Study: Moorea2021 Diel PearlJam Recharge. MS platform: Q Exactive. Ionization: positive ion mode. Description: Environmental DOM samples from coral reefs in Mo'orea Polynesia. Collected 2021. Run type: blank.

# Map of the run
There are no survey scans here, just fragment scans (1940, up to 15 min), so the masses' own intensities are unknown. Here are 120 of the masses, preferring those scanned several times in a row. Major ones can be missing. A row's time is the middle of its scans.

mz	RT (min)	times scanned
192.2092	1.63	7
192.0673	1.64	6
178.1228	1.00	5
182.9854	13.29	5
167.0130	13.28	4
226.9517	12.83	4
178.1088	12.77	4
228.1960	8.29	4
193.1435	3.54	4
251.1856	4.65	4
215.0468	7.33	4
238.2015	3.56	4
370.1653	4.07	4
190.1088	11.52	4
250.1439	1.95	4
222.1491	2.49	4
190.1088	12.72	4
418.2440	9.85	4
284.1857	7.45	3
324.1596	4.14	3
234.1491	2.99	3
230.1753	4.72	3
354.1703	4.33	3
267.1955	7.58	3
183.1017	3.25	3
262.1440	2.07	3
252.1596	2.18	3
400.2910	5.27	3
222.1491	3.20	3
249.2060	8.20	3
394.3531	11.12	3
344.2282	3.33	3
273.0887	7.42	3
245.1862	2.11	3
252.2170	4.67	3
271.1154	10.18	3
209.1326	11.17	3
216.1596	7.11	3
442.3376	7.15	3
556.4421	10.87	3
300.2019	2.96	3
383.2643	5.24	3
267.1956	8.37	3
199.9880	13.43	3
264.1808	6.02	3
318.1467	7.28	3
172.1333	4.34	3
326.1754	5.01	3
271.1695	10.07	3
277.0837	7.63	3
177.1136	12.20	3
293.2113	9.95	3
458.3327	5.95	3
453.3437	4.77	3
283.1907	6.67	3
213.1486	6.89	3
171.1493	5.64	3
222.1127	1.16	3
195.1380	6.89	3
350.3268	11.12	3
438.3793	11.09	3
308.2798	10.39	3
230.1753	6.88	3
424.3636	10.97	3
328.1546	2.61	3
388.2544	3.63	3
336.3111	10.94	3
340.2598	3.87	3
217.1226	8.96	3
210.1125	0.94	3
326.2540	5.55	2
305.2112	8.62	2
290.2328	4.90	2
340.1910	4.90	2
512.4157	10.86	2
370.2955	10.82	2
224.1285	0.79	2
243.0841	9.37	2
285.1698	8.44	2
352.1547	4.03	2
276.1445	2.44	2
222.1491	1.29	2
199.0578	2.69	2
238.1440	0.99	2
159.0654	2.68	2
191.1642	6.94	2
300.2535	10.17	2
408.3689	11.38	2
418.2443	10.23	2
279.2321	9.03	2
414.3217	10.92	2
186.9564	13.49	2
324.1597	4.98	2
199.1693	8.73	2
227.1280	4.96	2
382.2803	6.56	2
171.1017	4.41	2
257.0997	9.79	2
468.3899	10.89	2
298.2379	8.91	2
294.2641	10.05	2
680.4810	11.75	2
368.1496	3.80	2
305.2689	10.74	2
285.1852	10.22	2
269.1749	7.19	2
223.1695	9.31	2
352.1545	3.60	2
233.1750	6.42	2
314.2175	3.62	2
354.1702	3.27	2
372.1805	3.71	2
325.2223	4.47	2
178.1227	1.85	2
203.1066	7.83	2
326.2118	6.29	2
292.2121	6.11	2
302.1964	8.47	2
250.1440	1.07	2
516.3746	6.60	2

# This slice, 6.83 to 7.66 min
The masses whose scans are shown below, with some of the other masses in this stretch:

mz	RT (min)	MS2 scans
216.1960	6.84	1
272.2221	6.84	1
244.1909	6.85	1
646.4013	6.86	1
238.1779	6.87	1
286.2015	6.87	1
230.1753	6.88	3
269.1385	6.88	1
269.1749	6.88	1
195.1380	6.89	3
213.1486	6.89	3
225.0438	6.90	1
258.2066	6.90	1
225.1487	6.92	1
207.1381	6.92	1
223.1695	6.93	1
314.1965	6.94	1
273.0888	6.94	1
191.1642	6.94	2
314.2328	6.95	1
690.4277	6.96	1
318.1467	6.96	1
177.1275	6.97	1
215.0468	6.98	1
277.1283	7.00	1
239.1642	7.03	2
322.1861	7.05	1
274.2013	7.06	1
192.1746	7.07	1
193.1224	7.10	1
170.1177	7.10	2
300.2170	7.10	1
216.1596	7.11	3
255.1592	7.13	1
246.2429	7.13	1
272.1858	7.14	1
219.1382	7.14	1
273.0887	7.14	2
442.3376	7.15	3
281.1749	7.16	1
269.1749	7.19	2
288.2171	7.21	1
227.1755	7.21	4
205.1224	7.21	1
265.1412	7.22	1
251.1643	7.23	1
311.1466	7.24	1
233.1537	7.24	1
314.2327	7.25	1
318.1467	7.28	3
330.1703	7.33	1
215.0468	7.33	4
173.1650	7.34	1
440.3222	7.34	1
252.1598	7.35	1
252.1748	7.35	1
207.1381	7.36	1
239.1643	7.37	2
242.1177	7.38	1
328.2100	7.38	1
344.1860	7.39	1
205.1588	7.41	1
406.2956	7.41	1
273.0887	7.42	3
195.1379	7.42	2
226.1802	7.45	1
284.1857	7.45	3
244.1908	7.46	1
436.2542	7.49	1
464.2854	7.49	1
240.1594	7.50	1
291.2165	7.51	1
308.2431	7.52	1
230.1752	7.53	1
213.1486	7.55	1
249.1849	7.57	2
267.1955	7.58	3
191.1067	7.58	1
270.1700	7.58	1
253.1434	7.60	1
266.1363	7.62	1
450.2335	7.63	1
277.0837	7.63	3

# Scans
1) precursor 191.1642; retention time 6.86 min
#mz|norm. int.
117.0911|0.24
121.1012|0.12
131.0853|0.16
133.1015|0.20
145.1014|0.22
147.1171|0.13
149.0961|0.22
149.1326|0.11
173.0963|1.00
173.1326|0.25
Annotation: C10H23O3+; most likely C10H22O3 as [M+H]+. No structure assigned. Much of the strong signal is not assigned to this ion.

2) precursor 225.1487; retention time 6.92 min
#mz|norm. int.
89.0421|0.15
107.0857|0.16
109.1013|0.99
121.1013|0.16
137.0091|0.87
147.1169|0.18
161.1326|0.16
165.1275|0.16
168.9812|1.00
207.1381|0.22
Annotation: C13H21O3+; most likely C13H20O3 as [M+H]+. No structure assigned.
Annotated peaks:
  207.1381 = C13H19O2+ (loss of H2O)
  165.1275 = C11H17O+ (loss of C2H4O2)
  161.1326 = C12H17+ (loss of CH2O2 + H2O)
  147.1169 = C11H15+ (loss of C2H6O3)
  121.1013 = C9H13+
  109.1013 = C8H13+
  107.0857 = C8H11+

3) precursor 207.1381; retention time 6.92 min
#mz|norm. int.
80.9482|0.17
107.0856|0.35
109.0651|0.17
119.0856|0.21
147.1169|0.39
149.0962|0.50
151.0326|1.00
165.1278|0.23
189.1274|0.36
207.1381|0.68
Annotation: Elutes with scan 2, and the two masses fit one molecule, C13H20O3, as [M+H]+ there and [M+H-H2O]+ here. The ion is then C13H19O2+.
Annotated peaks:
  207.1381 = C13H19O2+ precursor
  189.1274 = C13H17O+ (loss of H2O)
  165.1278 = C11H17O+ (loss of C2H2O)
  149.0962 = C10H13O+ (loss of C3H6O)
  147.1169 = C11H15+ (loss of C2H4O2)
  119.0856 = C9H11+ (loss of C4H8O2)
  109.0651 = C7H9O+ (loss of C6H10O)
  107.0856 = C8H11+

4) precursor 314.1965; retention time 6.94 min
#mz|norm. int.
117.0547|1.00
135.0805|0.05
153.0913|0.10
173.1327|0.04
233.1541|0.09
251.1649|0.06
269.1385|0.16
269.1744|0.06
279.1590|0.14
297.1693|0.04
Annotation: Ion formula C16H28NO5+; adduct and structure open.
Annotated peaks:
  297.1693 = C16H25O5+ (loss of NH3)
  279.1590 = C16H23O4+ (loss of H2O + NH3)
  269.1744 = C15H25O4+ (loss of CH3NO)
  269.1385 = C14H21O5+ (loss of C2H7N)
  251.1649 = C15H23O3+ (loss of CH5NO2)
  233.1541 = C15H21O2+
  173.1327 = C13H17+
  153.0913 = C9H13O2+
  135.0805 = C9H11O+
  117.0547 = C5H9O3+

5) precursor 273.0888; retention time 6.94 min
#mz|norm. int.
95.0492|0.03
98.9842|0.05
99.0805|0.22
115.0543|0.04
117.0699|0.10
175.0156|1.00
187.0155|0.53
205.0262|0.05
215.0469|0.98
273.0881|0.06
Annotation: Best ion formula, uncertain: C12H18O5P+.
Annotated peaks:
  273.0881 = C12H18O5P+ precursor
  215.0469 = C9H12O4P+ (loss of C3H6O)
  205.0262 = C7H10O5P+ (loss of C5H8)
  187.0155 = C7H8O4P+ (loss of C5H10O)
  175.0156 = C6H8O4P+ (loss of C6H10O)
  117.0699 = C9H9+
  99.0805 = C6H11O+
  98.9842 = H4O4P+

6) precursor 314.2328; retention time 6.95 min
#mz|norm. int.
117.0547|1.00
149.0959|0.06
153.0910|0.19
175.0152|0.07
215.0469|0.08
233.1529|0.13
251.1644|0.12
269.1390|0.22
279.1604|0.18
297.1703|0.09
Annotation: Best ion formula, uncertain: C17H32NO4+.
Annotated peaks:
  251.1644 = C15H23O3+
  233.1529 = C15H21O2+
  153.0910 = C9H13O2+
  149.0959 = C10H13O+
  117.0547 = C5H9O3+

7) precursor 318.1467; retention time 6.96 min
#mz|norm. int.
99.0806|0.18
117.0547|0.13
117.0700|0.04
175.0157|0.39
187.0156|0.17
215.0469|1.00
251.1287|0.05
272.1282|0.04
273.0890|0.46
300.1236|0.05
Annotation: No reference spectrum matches. Formula candidates: C14H25NO5P+ 0.53. If right, neutral C14H24NO5P, [M+H]+. Under C14H25NO5P+: peaks explained: 273.0890 C12H18O5P+, 215.0469 C9H12O4P+, 187.0156 C7H8O4P+, 175.0157 C6H8O4P+, 117.0700 C9H9+, 99.0806 C6H11O+. Losses from the precursor: C2H7N to 273.0890.

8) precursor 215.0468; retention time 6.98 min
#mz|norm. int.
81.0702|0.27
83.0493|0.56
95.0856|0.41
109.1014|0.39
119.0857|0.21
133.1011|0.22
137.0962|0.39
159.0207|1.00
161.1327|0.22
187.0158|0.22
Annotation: Ion formula C9H12O4P+; adduct and structure open. A better scan would help confirm this.

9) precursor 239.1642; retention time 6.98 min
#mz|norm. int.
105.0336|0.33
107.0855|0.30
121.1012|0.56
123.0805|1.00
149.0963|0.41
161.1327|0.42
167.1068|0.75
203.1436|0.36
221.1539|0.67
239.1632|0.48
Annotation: C14H23O3+; most likely C14H22O3 as [M+H]+. No structure assigned.
Annotated peaks:
  239.1632 = C14H23O3+ precursor
  221.1539 = C14H21O2+ (loss of H2O)
  203.1436 = C14H19O+ (loss of 2 H2O)
  167.1068 = C10H15O2+ (loss of C4H8O)
  161.1327 = C12H17+ (loss of C2H6O3)
  149.0963 = C10H13O+ (loss of C4H10O2)
  123.0805 = C8H11O+
  121.1012 = C9H13+
  107.0855 = C8H11+
  105.0336 = C7H5O+

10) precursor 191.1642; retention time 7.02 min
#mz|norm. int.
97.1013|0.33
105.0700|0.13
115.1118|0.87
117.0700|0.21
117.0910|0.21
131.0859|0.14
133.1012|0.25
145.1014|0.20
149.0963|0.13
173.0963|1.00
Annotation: C10H23O3+; most likely C10H22O3 as [M+H]+. No structure assigned.

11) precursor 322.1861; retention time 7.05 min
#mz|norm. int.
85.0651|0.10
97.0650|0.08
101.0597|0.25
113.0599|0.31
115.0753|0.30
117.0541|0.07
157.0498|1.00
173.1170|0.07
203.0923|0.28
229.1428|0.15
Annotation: Best ion formula, uncertain: C14H28NO7+. A better scan would help confirm this.
Annotated peaks:
  229.1428 = C12H21O4+ (loss of C2H7NO3)
  203.0923 = C9H15O5+
  173.1170 = C9H17O3+
  157.0498 = C7H9O4+
  117.0541 = C5H9O3+
  115.0753 = C6H11O2+
  113.0599 = C6H9O2+
  101.0597 = C5H9O2+
  97.0650 = C6H9O+
  85.0651 = C5H9O+

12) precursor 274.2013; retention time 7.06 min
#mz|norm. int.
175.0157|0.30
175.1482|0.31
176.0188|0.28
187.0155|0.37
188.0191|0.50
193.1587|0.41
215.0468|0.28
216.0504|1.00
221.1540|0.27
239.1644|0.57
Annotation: C14H28NO4+; most likely C14H24O4 as [M+NH4]+. No structure assigned.

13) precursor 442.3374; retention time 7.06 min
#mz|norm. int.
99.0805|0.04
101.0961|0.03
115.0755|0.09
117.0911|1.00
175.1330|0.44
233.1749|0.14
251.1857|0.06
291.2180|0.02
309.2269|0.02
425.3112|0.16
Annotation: [M+NH4]+ of C21H44O8, probably PPG (7), CC(O)COC(C)COC(C)COC(C)COC(C)COC(C)COC(C)CO.
Possible structures for C21H44O8 [M+NH4]+ (probability):
  PPG (7), CC(O)COC(C)COC(C)COC(C)COC(C)COC(C)COC(C)CO: 76%
  CC(O)COCC(C)OCC(C)OCC(C)OCC(C)OCC(C)OCC(C)O: 4%
  not listed: 20%
Annotated peaks:
  425.3112 = C21H45O8+ (loss of NH3)
  251.1857 = C12H27O5+
  233.1749 = C12H25O4+
  175.1330 = C9H19O3+
  117.0911 = C6H13O2+
  115.0755 = C6H11O2+

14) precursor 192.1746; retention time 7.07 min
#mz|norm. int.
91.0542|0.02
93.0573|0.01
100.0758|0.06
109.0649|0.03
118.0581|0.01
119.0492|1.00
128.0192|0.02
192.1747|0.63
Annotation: Best ion formula, uncertain: C13H22N+.

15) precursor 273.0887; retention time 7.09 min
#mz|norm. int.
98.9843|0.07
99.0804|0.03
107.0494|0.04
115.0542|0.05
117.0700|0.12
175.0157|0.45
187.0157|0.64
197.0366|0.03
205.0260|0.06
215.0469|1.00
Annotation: Best ion formula, uncertain: C12H18O5P+.
Annotated peaks:
  215.0469 = C9H12O4P+ (loss of C3H6O)
  205.0260 = C7H10O5P+ (loss of C5H8)
  187.0157 = C7H8O4P+ (loss of C5H10O)
  175.0157 = C6H8O4P+ (loss of C6H10O)
  117.0700 = C9H9+
  115.0542 = C9H7+
  98.9843 = H4O4P+

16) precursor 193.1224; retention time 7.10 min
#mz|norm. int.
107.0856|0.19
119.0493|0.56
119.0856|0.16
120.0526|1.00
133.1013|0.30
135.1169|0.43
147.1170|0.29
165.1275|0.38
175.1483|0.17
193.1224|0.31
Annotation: Ion formula C12H17O2+; adduct and structure open.
Annotated peaks:
  193.1224 = C12H17O2+ precursor
  165.1275 = C11H17O+ (loss of CO)
  147.1170 = C11H15+ (loss of CH2O2)
  135.1169 = C10H15+ (loss of C2H2O2)
  133.1013 = C10H13+ (loss of C2H4O2)
  119.0856 = C9H11+ (loss of C3H6O2)
  119.0493 = C8H7O+ (loss of C4H10O)
  107.0856 = C8H11+ (loss of C4H6O2)

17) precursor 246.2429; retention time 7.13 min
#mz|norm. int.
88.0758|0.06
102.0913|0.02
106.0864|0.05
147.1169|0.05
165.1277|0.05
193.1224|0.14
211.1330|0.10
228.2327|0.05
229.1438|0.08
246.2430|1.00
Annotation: Ion formula C14H32NO2+; adduct and structure open.

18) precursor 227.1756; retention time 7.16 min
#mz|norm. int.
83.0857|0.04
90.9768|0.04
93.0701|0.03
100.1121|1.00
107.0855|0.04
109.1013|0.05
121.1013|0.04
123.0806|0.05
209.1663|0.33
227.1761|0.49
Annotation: Tentatively 1,8-diazacyclotetradecane-2,7-dione, O=C1CCCCC(=O)NCCCCCCN1 (C12H22N2O2, [M+H]+).
Possible structures for C12H22N2O2 [M+H]+ (probability):
  1,8-diazacyclotetradecane-2,7-dione, O=C1CCCCC(=O)NCCCCCCN1: 61%
  not listed: 39%
Annotated peaks:
  227.1761 = C12H23N2O2+ precursor
  123.0806 = C8H11O+
  121.1013 = C9H13+
  109.1013 = C8H13+
  107.0855 = C8H11+
  100.1121 = C6H14N+
  83.0857 = C6H11+

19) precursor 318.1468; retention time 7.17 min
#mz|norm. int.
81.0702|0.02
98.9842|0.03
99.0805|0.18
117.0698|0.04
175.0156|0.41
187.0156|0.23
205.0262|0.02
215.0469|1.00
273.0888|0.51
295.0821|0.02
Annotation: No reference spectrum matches. Formula candidates: C14H25NO5P+ 0.76; C19H21NNaO2+ 0.10. If right, neutral C14H24NO5P, [M+H]+. Under C14H25NO5P+: fragment formulas: 273.0888 C12H18O5P+, 215.0469 C9H12O4P+, 187.0156 C7H8O4P+, 175.0156 C6H8O4P+, 99.0805 C6H11O+. Losses from the precursor: C2H7N to 273.0888.

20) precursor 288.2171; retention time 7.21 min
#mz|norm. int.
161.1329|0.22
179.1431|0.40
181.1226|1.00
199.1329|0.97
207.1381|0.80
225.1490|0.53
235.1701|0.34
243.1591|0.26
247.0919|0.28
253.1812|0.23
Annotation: Best ion formula, uncertain: C15H30NO4+.
Annotated peaks:
  243.1591 = C13H23O4+ (loss of C2H7N)
  235.1701 = C15H23O2+ (loss of 2 H2O + NH3)
  225.1490 = C13H21O3+
  207.1381 = C13H19O2+
  199.1329 = C11H19O3+ (loss of C4H11NO)
  179.1431 = C12H19O+
  161.1329 = C12H17+

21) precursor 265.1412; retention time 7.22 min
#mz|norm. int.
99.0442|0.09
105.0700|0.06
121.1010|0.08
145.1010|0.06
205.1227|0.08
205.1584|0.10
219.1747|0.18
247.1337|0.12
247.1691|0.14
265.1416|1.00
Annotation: C13H22NaO4+; most likely C13H22O4 as [M+Na]+. No structure assigned. This ion alone may not settle the call.
Annotated peaks:
  265.1416 = C13H22NaO4+ precursor
  205.1227 = C13H17O2+
  145.1010 = C11H13+
  121.1010 = C9H13+
  105.0700 = C8H9+
  99.0442 = C5H7O2+

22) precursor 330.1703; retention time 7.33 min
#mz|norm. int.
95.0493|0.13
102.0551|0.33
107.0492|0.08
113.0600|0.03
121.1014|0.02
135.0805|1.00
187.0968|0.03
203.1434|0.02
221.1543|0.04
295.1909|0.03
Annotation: C19H24NO4+; most likely C19H23NO4 as [M+H]+. No structure assigned. Class: Benzene and substituted derivatives.
Possible structures for C19H23NO4 [M+H]+ (probability):
  CC(C)(c1ccc(O)cc1)c1ccc(OCC(O)CNC=O)cc1 (in silico): 20%
  not listed: 80%
Annotated peaks:
  221.1543 = C14H21O2+
  135.0805 = C9H11O+
  107.0492 = C7H7O+
  102.0551 = C4H8NO2+
  95.0493 = C6H7O+

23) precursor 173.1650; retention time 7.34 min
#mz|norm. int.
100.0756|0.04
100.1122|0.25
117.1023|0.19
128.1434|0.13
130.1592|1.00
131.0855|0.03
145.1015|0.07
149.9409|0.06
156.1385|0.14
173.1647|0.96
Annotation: C9H21N2O+; most likely C9H20N2O as [M+H]+. No structure assigned. Class: Organic carbonic acids and derivatives.
Possible structures for C9H20N2O [M+H]+ (probability):
  1,1-dibutylurea, CCCCN(CCCC)C(N)=O: 46%
  not listed: 54%
Annotated peaks:
  173.1647 = C9H21N2O+ precursor
  156.1385 = C9H18NO+ (loss of NH3)
  130.1592 = C8H20N+ (loss of HNCO)
  128.1434 = C8H18N+ (loss of CH3NO)
  117.1023 = C5H13N2O+ (loss of C4H8)
  100.1122 = C6H14N+ (loss of C3H7NO)
  100.0756 = C5H10NO+ (loss of C4H11N)

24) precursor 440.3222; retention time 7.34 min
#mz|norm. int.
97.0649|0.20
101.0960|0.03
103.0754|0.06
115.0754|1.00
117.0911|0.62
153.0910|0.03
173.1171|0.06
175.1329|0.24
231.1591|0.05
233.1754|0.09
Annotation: C21H46NO8+; most likely C21H42O8 as [M+NH4]+. No structure assigned.
Possible structures for C21H42O8 [M+NH4]+ (probability):
  CC(O)COC(C)COC(C)COC(C)COC(C)COC(C)COCC1CO1 (in silico): 13%
  not listed: 87%
Annotated peaks:
  233.1754 = C12H25O4+
  231.1591 = C12H23O4+
  175.1329 = C9H19O3+
  173.1171 = C9H17O3+
  117.0911 = C6H13O2+
  115.0754 = C6H11O2+
  103.0754 = C5H11O2+
  97.0649 = C6H9O+

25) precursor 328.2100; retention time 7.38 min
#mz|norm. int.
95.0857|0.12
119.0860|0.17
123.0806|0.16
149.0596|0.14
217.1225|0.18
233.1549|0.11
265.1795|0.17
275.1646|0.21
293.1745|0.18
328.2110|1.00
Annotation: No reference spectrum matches. No formula scored well. Low-mass fragments fit 123.0806 C8H11O+, 119.0860 C9H11+, 95.0857 C7H11+.

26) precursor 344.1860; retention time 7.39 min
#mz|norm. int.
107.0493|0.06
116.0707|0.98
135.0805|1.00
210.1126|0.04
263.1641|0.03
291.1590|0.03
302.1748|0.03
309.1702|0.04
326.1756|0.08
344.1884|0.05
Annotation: Ion formula C20H26NO4+; adduct and structure open.
Annotated peaks:
  344.1884 = C20H26NO4+ precursor
  326.1756 = C20H24NO3+ (loss of H2O)
  135.0805 = C9H11O+
  116.0707 = C5H10NO2+
  107.0493 = C7H7O+

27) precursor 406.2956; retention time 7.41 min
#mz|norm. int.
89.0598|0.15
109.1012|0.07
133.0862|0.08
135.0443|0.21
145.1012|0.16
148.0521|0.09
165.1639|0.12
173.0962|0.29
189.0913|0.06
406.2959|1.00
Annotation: Best ion formula, uncertain: C24H40NO4+.
Annotated peaks:
  406.2959 = C24H40NO4+ precursor
  189.0913 = C12H13O2+
  173.0962 = C12H13O+
  165.1639 = C12H21+
  148.0521 = C9H8O2+•
  145.1012 = C11H13+
  135.0443 = C8H7O2+
  109.1012 = C8H13+

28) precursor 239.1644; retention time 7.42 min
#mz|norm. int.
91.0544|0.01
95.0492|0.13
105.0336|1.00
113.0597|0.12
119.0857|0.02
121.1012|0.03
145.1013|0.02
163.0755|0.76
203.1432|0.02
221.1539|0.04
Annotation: Ion formula C14H23O3+; adduct and structure open.
Annotated peaks:
  113.0597 = C6H9O2+
  105.0336 = C7H5O+
  95.0492 = C6H7O+

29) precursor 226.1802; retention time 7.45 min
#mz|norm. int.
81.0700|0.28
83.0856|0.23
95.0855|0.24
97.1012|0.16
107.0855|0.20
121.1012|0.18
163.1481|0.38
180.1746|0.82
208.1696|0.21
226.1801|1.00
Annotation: Level 3: related to the [M+H-H2O]+ ion of Brassylic acid, O=C(O)CCCCCCCCCCCC(=O)O, with +HN -O (-0.9840 Da). That gives C13H24NO2+. Suggests O replaced by NH (such as acid to amide). The scaffold is a hypothesis.
Annotated peaks:
  226.1801 = C13H24NO2+ precursor
  208.1696 = C13H22NO+ (loss of H2O)
  180.1746 = C12H22N+ (loss of CH2O2)
  163.1481 = C12H19+ (loss of CH5NO2)
  121.1012 = C9H13+
  107.0855 = C8H11+
  97.1012 = C7H13+
  95.0855 = C7H11+
  83.0856 = C6H11+
  81.0700 = C6H9+

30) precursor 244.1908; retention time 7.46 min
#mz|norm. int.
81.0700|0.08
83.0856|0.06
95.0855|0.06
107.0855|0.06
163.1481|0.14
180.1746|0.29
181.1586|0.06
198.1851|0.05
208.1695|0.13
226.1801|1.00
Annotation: C13H26NO3+; most likely C13H25NO3 as [M+H]+. No structure assigned.
Possible structures for C13H25NO3 [M+H]+ (probability):
  13-amino-13-oxotridecanoic acid, NC(=O)CCCCCCCCCCCC(=O)O (in silico): 21%
  not listed: 79%
Annotated peaks:
  226.1801 = C13H24NO2+ (loss of H2O)
  208.1695 = C13H22NO+ (loss of 2 H2O)
  198.1851 = C12H24NO+ (loss of CH2O2)
  181.1586 = C12H21O+ (loss of CH5NO2)
  180.1746 = C12H22N+ (loss of CH2O2 + H2O)
  163.1481 = C12H19+
  107.0855 = C8H11+
  95.0855 = C7H11+
  83.0856 = C6H11+
  81.0700 = C6H9+

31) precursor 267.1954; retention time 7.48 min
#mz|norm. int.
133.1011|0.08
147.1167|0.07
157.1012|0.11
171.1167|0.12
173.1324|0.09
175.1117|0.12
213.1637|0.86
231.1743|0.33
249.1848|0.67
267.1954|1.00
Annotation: C16H27O3+; most likely C16H26O3 as [M+H]+. No structure assigned.
Annotated peaks:
  267.1954 = C16H27O3+ precursor
  249.1848 = C16H25O2+ (loss of H2O)
  231.1743 = C16H23O+ (loss of 2 H2O)
  213.1637 = C16H21+ (loss of 3 H2O)
  173.1324 = C13H17+
  171.1167 = C13H15+
  147.1167 = C11H15+
  133.1011 = C10H13+

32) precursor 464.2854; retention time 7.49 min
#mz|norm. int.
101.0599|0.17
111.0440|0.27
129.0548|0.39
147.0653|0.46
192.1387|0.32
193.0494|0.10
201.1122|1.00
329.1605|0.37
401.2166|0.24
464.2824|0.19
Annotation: Best ion formula, uncertain: C22H42NO9+.
Annotated peaks:
  464.2824 = C22H42NO9+ precursor
  401.2166 = C20H33O8+
  201.1122 = C10H17O4+
  193.0494 = C10H9O4+
  192.1387 = C12H18NO+
  147.0653 = C6H11O4+
  129.0548 = C6H9O3+
  111.0440 = C6H7O2+
  101.0599 = C5H9O2+

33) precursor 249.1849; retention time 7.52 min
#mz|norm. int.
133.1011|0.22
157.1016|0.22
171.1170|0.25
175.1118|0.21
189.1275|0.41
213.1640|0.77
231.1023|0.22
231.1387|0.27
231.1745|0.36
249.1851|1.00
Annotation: Ion formula C16H25O2+; adduct and structure open.
Annotated peaks:
  249.1851 = C16H25O2+ precursor
  231.1745 = C16H23O+ (loss of H2O)
  213.1640 = C16H21+ (loss of 2 H2O)
  189.1275 = C13H17O+ (loss of C3H8O)
  175.1118 = C12H15O+ (loss of C4H10O)
  171.1170 = C13H15+
  133.1011 = C10H13+

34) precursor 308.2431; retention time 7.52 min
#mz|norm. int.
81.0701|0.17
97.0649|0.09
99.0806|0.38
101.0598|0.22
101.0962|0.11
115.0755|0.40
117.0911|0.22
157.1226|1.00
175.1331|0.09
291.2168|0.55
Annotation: C15H34NO5+; most likely C15H30O5 as [M+NH4]+. No structure assigned.
Annotated peaks:
  291.2168 = C15H31O5+ (loss of NH3)
  175.1331 = C9H19O3+
  157.1226 = C9H17O2+
  117.0911 = C6H13O2+
  115.0755 = C6H11O2+
  101.0962 = C6H13O+
  101.0598 = C5H9O2+
  99.0806 = C6H11O+
  97.0649 = C6H9O+
  81.0701 = C6H9+

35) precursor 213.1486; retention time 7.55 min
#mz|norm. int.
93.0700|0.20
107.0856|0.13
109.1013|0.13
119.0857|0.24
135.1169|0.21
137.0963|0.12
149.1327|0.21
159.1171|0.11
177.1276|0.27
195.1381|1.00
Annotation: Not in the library, but it fragments like Loliolide (CC1(C)CC(O)CC2(C)OC(=O)C=C12) offset by +16.0313 = +CH4. Ion C12H21O3+, neutral C12H20O3. The link is tentative.
Annotated peaks:
  195.1381 = C12H19O2+ (loss of H2O)
  177.1276 = C12H17O+ (loss of 2 H2O)
  159.1171 = C12H15+ (loss of 3 H2O)
  149.1327 = C11H17+ (loss of CH2O2 + H2O)
  137.0963 = C9H13O+ (loss of C3H8O2)
  135.1169 = C10H15+ (loss of C2H6O3)
  119.0857 = C9H11+
  109.1013 = C8H13+
  107.0856 = C8H11+
  93.0700 = C7H9+

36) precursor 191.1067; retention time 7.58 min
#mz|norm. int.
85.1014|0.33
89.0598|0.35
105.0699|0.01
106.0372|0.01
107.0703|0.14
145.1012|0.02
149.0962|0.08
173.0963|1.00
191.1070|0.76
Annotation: Ion formula C12H15O2+; adduct and structure open.
Annotated peaks:
  191.1070 = C12H15O2+ precursor
  173.0963 = C12H13O+ (loss of H2O)
  149.0962 = C10H13O+ (loss of C2H2O)

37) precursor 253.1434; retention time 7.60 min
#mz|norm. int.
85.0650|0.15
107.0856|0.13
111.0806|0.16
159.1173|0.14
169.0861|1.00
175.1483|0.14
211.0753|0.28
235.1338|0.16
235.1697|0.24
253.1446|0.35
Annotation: Ion formula C14H21O4+; adduct and structure open.
Annotated peaks:
  253.1446 = C14H21O4+ precursor
  235.1338 = C14H19O3+ (loss of H2O)
  175.1483 = C13H19+ (loss of CH2O4)
  169.0861 = C9H13O3+ (loss of C5H8O)
  159.1173 = C12H15+ (loss of C2H6O4)
  111.0806 = C7H11O+
  107.0856 = C8H11+
  85.0650 = C5H9O+

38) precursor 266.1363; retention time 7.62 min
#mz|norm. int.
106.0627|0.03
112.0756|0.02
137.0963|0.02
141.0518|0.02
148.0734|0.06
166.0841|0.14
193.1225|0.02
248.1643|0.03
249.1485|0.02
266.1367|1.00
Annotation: C12H21NNaO4+; most likely C12H21NO4 as [M+Na]+. No structure assigned.
Annotated peaks:
  266.1367 = C12H21NNaO4+ precursor
  193.1225 = C12H17O2+
  166.0841 = C7H13NNaO2+
  148.0734 = C7H11NNaO+
  141.0518 = C5H10NaO3+
  137.0963 = C9H13O+
  112.0756 = C6H10NO+
  106.0627 = C5H9NNa+

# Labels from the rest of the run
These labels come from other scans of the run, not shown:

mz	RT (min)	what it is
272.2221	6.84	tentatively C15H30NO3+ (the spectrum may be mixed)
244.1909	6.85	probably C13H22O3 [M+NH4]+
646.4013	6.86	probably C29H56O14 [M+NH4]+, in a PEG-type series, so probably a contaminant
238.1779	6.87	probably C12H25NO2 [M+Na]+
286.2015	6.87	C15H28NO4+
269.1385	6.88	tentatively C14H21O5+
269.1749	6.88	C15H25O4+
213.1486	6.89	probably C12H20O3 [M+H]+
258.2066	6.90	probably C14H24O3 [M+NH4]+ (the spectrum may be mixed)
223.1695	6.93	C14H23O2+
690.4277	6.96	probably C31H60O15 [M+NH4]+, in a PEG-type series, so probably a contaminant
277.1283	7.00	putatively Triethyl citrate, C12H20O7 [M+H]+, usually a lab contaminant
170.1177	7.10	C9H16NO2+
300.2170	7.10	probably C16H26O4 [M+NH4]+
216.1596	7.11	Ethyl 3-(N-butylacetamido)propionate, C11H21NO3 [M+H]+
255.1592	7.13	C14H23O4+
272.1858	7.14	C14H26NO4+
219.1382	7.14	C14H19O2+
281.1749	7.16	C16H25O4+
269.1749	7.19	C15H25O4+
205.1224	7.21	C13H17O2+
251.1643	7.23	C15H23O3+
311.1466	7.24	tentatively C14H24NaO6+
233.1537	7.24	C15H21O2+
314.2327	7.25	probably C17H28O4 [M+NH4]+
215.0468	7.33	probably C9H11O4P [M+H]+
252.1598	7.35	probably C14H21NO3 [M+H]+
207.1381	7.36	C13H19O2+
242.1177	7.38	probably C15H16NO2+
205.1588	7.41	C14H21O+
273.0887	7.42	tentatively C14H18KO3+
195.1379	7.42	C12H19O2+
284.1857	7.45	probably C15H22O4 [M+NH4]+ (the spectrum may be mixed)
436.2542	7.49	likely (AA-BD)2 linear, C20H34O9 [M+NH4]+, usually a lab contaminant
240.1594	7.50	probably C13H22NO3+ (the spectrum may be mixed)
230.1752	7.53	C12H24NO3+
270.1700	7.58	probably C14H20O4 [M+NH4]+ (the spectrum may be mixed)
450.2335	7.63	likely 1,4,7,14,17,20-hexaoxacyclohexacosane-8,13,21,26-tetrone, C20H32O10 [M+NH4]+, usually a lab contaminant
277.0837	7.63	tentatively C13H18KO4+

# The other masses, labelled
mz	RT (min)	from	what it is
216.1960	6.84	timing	probably [M+H]+ of the molecule that gives 238.1779 (C12H25NO2)
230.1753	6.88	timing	probably [M+NH4]+ of the molecule that gives 213.1486 (C12H20O3)
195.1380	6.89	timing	probably [M+H-H2O]+ of the molecule that gives 213.1486 (C12H20O3)
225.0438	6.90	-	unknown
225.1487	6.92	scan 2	probably C13H20O3 [M+H]+
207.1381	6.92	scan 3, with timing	probably [M+H-H2O]+ of the molecule that gives 225.1487 (C13H20O3)
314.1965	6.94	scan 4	C16H28NO5+
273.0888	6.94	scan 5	tentatively C12H18O5P+
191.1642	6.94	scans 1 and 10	probably C10H22O3 [M+H]+ (the spectrum may be mixed)
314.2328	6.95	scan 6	tentatively C17H32NO4+
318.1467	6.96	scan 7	unknown
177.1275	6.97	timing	probably [M+H-2H2O]+ of the molecule that gives 213.1486 (C12H20O3)
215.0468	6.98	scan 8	probably C9H12O4P+
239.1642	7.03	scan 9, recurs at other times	probably C14H22O3 [M+H]+ (perhaps background, or a peak's tail)
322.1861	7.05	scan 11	tentatively C14H28NO7+
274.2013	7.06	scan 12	probably C14H24O4 [M+NH4]+
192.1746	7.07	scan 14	tentatively C13H22N+
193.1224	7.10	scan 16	C12H17O2+
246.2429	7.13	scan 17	probably C14H32NO2+
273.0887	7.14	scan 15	tentatively C12H18O5P+
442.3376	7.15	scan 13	likely PPG (7), C21H44O8 [M+NH4]+, usually a lab contaminant
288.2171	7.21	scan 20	tentatively C15H30NO4+
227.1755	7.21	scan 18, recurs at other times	tentatively 1,8-diazacyclotetradecane-2,7-dione, C12H22N2O2 [M+H]+, usually a lab contaminant (perhaps background, or a peak's tail)
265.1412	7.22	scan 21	probably C13H22O4 [M+Na]+
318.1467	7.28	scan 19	unknown
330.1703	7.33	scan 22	probably C19H23NO4 [M+H]+
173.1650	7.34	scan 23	probably C9H20N2O [M+H]+
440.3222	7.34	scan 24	probably C21H42O8 [M+NH4]+
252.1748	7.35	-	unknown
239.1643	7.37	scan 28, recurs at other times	C14H23O3+ (perhaps background, or a peak's tail)
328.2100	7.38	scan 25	unknown
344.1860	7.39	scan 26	C20H26NO4+
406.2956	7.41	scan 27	tentatively C24H40NO4+
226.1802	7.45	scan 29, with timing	probably [M+H-H2O]+ of the molecule that gives 244.1908 (C13H25NO3)
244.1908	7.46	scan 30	probably C13H25NO3 [M+H]+
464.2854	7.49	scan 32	tentatively C22H42NO9+
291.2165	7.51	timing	probably [M+H]+ of the molecule that gives 308.2431 (C15H30O5)
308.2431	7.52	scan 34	probably C15H30O5 [M+NH4]+
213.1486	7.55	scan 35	C12H21O3+
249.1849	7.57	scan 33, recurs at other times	C16H25O2+ (perhaps background, or a peak's tail)
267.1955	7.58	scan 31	probably C16H26O3 [M+H]+
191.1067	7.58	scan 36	C12H15O2+
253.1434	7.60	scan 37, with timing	probably [M+H]+ of the molecule that gives 270.1700 (C14H20O4)
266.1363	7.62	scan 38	probably C12H21NO4 [M+Na]+

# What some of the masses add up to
- At 6.87 min, 2 masses probably come from one molecule, C12H25NO2: 238.1779 [M+Na]+ and 216.1960 [M+H]+.
- At 6.89 min, 4 masses probably come from one molecule, C12H20O3: 213.1486 [M+H]+, 230.1753 [M+NH4]+, 195.1380 [M+H-H2O]+ and 177.1275 [M+H-2H2O]+.
- At 6.92 min, 2 masses probably come from one molecule, C13H20O3: 225.1487 [M+H]+ and 207.1381 [M+H-H2O]+.
- At 7.46 min, 2 masses probably come from one molecule, C13H25NO3: 244.1908 [M+H]+ and 226.1802 [M+H-H2O]+.
- At 7.52 min, 2 masses probably come from one molecule, C15H30O5: 308.2431 [M+NH4]+ and 291.2165 [M+H]+.
- At 7.58 min, 2 masses probably come from one molecule, C14H20O4: 270.1700 [M+NH4]+ and 253.1434 [M+H]+.